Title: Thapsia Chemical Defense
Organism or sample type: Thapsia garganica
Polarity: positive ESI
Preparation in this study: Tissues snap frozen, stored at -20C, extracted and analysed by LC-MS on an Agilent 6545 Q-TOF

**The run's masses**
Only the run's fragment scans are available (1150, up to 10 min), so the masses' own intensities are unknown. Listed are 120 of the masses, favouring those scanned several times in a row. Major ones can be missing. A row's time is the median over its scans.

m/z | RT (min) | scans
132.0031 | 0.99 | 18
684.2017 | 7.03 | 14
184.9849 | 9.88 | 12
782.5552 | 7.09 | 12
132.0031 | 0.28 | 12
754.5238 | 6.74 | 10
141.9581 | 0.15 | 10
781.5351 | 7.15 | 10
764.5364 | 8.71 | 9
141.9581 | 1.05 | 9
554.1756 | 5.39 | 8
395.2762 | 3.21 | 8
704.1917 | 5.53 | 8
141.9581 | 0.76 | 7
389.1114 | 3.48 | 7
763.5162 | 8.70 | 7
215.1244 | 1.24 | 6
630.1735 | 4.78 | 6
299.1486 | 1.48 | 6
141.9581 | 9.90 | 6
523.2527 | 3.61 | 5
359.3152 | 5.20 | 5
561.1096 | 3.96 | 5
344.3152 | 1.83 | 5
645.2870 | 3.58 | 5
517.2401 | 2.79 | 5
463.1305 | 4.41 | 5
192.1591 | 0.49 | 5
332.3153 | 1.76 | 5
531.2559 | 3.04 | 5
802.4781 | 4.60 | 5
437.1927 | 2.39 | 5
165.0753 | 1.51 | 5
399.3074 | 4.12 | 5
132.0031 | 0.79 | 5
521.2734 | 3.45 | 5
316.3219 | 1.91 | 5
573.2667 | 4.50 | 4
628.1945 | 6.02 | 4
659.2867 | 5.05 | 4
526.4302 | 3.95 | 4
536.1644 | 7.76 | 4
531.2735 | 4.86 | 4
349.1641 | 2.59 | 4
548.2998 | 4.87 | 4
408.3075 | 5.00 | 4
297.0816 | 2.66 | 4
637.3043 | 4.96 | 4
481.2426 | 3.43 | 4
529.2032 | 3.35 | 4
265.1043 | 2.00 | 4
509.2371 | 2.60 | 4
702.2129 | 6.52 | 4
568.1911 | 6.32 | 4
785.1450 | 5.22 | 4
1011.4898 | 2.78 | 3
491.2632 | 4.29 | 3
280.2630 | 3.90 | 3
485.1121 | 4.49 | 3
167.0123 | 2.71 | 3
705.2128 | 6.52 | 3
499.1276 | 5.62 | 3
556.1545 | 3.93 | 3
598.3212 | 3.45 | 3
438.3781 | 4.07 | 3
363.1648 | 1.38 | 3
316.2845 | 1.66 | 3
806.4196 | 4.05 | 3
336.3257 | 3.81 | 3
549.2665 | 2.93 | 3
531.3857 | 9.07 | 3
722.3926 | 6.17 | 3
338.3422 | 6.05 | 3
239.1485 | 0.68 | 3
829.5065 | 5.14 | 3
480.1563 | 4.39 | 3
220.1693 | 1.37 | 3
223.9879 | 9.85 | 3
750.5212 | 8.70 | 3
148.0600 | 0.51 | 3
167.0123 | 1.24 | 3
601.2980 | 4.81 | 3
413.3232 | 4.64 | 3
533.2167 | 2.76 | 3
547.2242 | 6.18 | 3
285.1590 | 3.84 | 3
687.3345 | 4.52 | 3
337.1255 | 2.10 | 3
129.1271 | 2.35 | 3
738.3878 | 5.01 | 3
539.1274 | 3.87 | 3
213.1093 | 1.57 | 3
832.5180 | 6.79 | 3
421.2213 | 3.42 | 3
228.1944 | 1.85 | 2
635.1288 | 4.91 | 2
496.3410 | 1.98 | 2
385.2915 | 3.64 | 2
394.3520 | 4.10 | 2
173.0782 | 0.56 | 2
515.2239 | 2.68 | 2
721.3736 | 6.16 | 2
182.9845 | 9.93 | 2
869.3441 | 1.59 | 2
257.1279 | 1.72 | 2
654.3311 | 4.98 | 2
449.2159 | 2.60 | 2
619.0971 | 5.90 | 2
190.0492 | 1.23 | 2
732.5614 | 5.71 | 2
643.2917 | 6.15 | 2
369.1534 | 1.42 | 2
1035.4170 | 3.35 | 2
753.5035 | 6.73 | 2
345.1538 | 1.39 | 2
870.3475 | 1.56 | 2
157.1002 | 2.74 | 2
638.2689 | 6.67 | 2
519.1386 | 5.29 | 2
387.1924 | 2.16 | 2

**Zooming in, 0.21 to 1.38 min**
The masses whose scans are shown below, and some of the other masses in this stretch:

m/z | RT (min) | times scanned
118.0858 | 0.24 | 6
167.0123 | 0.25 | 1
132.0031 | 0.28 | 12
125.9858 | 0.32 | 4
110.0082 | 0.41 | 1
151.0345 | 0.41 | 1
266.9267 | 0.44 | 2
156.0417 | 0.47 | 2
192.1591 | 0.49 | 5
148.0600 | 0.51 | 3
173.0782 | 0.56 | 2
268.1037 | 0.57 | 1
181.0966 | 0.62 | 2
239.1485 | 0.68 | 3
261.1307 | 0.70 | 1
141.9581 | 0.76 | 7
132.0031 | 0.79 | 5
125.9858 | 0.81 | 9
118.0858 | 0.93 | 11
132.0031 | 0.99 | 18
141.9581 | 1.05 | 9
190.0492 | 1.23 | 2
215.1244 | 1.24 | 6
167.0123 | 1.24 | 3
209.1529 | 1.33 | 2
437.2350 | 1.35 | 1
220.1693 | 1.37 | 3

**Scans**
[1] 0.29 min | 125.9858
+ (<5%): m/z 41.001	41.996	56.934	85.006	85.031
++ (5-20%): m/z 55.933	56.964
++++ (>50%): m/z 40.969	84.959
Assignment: Likely inorganic or metal-containing ion. Confidence 0.80.

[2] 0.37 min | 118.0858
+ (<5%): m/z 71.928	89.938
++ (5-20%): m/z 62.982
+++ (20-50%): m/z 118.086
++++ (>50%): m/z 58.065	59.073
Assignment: Composition C5H12NO2+; not identified further. Confidence 1.00.
Peaks: 118.086 = C5H12NO2+ precursor; 58.065 = C3H8N+ (loss of C2H4O2)

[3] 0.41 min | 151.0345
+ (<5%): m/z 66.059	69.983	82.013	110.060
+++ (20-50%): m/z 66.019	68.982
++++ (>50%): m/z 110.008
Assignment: Best ion formula, uncertain: C3H7N2O5+. This ion alone may not settle the call. Confidence 0.72.
Peaks: 110.008 = CH4NO5+ (loss of C2H3N)

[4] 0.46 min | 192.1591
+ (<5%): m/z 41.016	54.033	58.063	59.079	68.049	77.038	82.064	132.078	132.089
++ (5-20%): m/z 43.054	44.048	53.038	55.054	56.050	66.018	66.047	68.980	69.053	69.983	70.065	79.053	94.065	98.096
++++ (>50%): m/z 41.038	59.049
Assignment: Ion C9H22NO3+, likely [M+H]+ of C9H21NO3; structure open. Confidence 0.98.
Peaks: 98.096 = C6H12N+; 94.065 = C6H8N+; 79.053 = C6H7+; 77.038 = C6H5+; 70.065 = C4H8N+; 59.049 = C3H7O+; 56.050 = C3H6N+; 55.054 = C4H7+; 53.038 = C4H5+; 44.048 = C2H6N+; 43.054 = C3H7+; 41.038 = C3H5+
Possible structures for C9H21NO3 [M+H]+ (probability): Triisopropanolamine, CC(O)CN(CC(C)O)CC(C)O 0.21; other 0.79

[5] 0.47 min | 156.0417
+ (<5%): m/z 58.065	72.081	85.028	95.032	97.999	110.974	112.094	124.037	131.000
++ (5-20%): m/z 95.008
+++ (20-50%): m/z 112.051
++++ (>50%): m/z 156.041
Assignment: Composition C3H11NO4P+; not identified further. This scan alone may not settle the call. Confidence 0.92.
Peaks: 156.041 = C3H11NO4P+ precursor; 58.065 = C3H8N+ (loss of H3PO4)

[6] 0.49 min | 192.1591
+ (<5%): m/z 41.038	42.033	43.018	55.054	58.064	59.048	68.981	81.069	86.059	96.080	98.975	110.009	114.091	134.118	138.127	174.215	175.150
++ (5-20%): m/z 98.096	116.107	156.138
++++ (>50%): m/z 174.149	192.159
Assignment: [M+H]+, C9H21NO3, CC(O)CN(CC(C)O)CC(C)O, Triisopropanolamine [level 2].
Peaks: 192.159 = C9H22NO3+ precursor; 174.149 = C9H20NO2+ (loss of H2O); 156.138 = C9H18NO+ (loss of 2 H2O); 138.127 = C9H16N+ (loss of 3 H2O); 116.107 = C6H14NO+ (loss of C3H8O2); 114.091 = C6H12NO+; 98.096 = C6H12N+; 96.080 = C6H10N+; 81.069 = C6H9+; 59.048 = C3H7O+

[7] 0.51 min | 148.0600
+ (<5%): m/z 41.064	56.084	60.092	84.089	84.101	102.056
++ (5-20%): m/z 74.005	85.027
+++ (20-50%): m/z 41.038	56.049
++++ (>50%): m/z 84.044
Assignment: glutamic acid, NC(CCC(=O)O)C(=O)O; C5H9NO4, [M+H]+. No standard was run. Confidence 0.92. Likely class: Carboxylic acids and derivatives.
Peaks: 85.027 = C4H5O2+ (loss of CH5NO2); 84.044 = C4H6NO+ (loss of CH2O2 + H2O); 56.049 = C3H6N+ (loss of C2H4O4); 41.038 = C3H5+
Possible structures for C5H9NO4 [M+H]+ (probability): glutamic acid, NC(CCC(=O)O)C(=O)O 0.92; other 0.08

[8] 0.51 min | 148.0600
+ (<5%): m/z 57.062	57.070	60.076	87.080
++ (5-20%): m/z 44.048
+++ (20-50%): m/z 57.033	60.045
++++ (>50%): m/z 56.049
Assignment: Composition C5H10NO4+; not identified further. Confidence 1.00. Likely class: Carboxylic acids and derivatives.
Peaks: 60.045 = C2H6NO+ (loss of C3H4O3); 57.033 = C3H5O+ (loss of C2H5NO3); 56.049 = C3H6N+ (loss of C2H4O4)

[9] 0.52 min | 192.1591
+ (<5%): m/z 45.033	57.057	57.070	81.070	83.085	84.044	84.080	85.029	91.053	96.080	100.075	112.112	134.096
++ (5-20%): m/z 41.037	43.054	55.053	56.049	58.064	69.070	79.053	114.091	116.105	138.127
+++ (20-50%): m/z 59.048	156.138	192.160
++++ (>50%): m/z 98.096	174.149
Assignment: [M+H]+ of Triisopropanolamine (C9H21NO3); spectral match. CC(O)CN(CC(C)O)CC(C)O.
Peaks: 192.160 = C9H22NO3+ precursor; 174.149 = C9H20NO2+ (loss of H2O); 156.138 = C9H18NO+ (loss of 2 H2O); 138.127 = C9H16N+ (loss of 3 H2O); 114.091 = C6H12NO+; 112.112 = C7H14N+; 98.096 = C6H12N+; 96.080 = C6H10N+; 81.070 = C6H9+; 79.053 = C6H7+; 69.070 = C5H9+; 59.048 = C3H7O+; 58.064 = C3H8N+; 56.049 = C3H6N+; 43.054 = C3H7+

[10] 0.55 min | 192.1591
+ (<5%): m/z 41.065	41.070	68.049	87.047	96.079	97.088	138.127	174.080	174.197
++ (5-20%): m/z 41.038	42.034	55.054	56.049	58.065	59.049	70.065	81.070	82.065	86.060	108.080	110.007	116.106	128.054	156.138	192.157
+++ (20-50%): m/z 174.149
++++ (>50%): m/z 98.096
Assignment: Triisopropanolamine, C9H21NO3, [M+H]+, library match (level 2). SMILES C(C)(O)CN(CC(C)O)CC(C)O.
Peaks: 192.157 = C9H22NO3+ precursor; 174.149 = C9H20NO2+ (loss of H2O); 156.138 = C9H18NO+ (loss of 2 H2O); 138.127 = C9H16N+ (loss of 3 H2O); 116.106 = C6H14NO+ (loss of C3H8O2); 108.080 = C7H10N+; 98.096 = C6H12N+; 82.065 = C5H8N+; 81.070 = C6H9+; 70.065 = C4H8N+; 68.049 = C4H6N+; 59.049 = C3H7O+; 58.065 = C3H8N+; 56.049 = C3H6N+; 55.054 = C4H7+; 42.034 = C2H4N+; 41.038 = C3H5+

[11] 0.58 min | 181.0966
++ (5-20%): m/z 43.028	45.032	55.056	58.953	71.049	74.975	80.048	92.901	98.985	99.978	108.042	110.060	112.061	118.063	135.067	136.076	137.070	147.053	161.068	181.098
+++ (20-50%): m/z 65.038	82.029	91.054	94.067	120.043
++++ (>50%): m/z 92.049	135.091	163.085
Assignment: Composition C9H13N2O2+; not identified further. Confidence 0.98.
Peaks: 181.098 = C9H13N2O2+ precursor; 163.085 = C9H11N2O+ (loss of H2O); 137.070 = C7H9N2O+ (loss of C2H4O); 136.076 = C8H10NO+ (loss of CH3NO); 135.091 = C8H11N2+ (loss of CH2O2); 135.067 = C8H9NO+•; 120.043 = C7H6NO+ (loss of C2H7NO); 110.060 = C6H8NO+ (loss of C3H5NO); 92.049 = C6H6N+ (loss of C3H7NO2); 91.054 = C7H7+ (loss of C2H6N2O2); 82.029 = C4H4NO+ (loss of C5H9NO); 80.048 = C5H6N+; 71.049 = C4H7O+; 65.038 = C5H5+

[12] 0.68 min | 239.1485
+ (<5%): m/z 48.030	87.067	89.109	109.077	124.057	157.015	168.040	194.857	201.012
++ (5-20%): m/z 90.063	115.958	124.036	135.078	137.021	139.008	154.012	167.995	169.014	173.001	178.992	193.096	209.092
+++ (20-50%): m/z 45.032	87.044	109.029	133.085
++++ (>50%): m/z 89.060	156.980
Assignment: Ion C10H23O6+, likely [M+H]+ of C10H22O6; structure open. Confidence 0.80.
Peaks: 133.085 = C6H13O3+; 109.029 = C6H5O2+; 89.060 = C4H9O2+; 87.044 = C4H7O2+; 45.032 = C2H5O+
Possible structures for C10H22O6 [M+H]+ (probability): pentaethylene glycol, OCCOCCOCCOCCOCCO 0.34; other 0.66

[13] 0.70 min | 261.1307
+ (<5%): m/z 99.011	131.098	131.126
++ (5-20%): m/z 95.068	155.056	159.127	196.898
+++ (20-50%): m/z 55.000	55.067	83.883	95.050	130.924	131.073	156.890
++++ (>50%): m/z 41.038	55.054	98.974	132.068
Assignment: Comes out with scan 12, and together they fit one molecule, C10H22O6, as [M+H]+ there and [M+Na]+ here. The ion is then C10H22NaO6+.

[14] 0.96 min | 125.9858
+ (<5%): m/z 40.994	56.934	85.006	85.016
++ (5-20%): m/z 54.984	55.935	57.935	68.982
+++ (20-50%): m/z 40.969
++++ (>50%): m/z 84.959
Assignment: Likely inorganic or metal-containing ion. Confidence 0.80.

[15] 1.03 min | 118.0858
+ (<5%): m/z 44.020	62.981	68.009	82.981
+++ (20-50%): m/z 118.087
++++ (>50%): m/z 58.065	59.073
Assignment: Composition C5H12NO2+; not identified further. Confidence 1.00. Likely class: Carboxylic acids and derivatives.
Peaks: 118.087 = C5H12NO2+ precursor; 58.065 = C3H8N+ (loss of C2H4O2)

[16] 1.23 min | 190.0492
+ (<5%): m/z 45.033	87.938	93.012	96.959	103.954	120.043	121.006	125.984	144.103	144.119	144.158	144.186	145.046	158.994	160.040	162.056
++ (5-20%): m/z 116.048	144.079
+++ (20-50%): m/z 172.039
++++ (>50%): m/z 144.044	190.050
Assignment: Ion C10H8NO3+, likely [M+H]+ of C10H7NO3; structure open. This scan alone may not settle the call. Confidence 0.88.
Peaks: 190.050 = C10H8NO3+ precursor; 172.039 = C10H6NO2+ (loss of H2O); 144.044 = C9H6NO+ (loss of CH2O2)
Possible structures for C10H7NO3 [M+H]+ (probability): Kynurenic acid, O=C(O)c1cc(=O)c2ccccc2[nH]1 0.31; other 0.69

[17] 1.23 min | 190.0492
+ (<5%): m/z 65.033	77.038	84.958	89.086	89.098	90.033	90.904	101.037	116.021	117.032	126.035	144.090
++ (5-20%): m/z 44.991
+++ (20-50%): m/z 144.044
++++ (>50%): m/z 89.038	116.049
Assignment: C10H7NO3, seen as [M+H]+. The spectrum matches Kynurenic acid, O=C(O)c1cc(=O)c2ccccc2[nH]1 (MSI level 2).
Peaks: 144.044 = C9H6NO+ (loss of CH2O2); 116.049 = C8H6N+ (loss of C2H2O3); 90.033 = C6H4N+; 89.038 = C7H5+

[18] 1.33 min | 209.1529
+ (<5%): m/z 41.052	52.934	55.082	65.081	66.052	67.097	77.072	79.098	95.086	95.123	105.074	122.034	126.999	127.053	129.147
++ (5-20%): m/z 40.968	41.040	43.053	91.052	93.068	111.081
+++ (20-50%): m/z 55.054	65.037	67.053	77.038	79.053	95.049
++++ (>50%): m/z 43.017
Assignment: Ion C13H21O2+, likely [M+H]+ of C13H20O2; structure open. Confidence 0.94.
Peaks: 111.081 = C7H11O+ (loss of C6H10O); 95.049 = C6H7O+; 79.053 = C6H7+; 77.038 = C6H5+; 67.053 = C5H7+; 65.037 = C5H5+; 55.054 = C4H7+; 43.017 = C2H3O+

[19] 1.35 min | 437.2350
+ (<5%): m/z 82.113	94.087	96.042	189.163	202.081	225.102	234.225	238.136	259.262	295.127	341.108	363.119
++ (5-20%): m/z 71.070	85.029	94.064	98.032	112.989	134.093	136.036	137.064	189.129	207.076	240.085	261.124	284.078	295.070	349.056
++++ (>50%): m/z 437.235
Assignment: Composition C18H38NaO10+; not identified further. This ion alone may not settle the call.

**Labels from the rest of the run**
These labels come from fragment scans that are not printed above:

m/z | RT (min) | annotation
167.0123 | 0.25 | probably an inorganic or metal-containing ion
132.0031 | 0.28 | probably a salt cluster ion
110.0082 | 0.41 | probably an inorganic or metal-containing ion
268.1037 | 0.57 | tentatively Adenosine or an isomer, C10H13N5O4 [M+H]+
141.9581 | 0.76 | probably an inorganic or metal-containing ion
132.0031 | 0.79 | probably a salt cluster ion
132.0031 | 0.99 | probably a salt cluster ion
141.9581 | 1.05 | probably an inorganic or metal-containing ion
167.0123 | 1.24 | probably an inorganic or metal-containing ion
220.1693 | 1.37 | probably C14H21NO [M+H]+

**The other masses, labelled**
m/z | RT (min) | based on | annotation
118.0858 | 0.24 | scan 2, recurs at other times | C5H12NO2+ (perhaps background, or a peak's tail)
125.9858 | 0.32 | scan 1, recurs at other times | probably an inorganic or metal-containing ion (perhaps background, or a peak's tail)
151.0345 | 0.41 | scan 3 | tentatively C3H7N2O5+
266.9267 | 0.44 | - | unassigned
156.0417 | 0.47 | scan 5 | probably C3H11NO4P+
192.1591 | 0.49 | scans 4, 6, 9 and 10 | putatively Triisopropanolamine, C9H21NO3 [M+H]+, usually a lab contaminant
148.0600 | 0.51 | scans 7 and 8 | glutamic acid, C5H9NO4 [M+H]+
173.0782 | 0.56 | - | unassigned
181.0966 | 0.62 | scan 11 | C9H13N2O2+
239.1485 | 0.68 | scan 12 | probably C10H22O6 [M+H]+
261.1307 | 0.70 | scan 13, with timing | probably [M+Na]+ of the molecule that gives 239.1485 (C10H22O6)
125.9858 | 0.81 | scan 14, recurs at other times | probably an inorganic or metal-containing ion (perhaps background, or a peak's tail)
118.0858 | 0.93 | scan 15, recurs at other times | C5H12NO2+ (perhaps background, or a peak's tail)
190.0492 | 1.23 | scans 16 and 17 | putatively Kynurenic acid, C10H7NO3 [M+H]+
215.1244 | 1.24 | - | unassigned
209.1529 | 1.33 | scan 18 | probably C13H20O2 [M+H]+
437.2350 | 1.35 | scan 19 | probably C18H38NaO10+

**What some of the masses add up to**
- At 0.68 min, 2 masses probably come from one molecule, C10H22O6: 239.1485 [M+H]+ and 261.1307 [M+Na]+.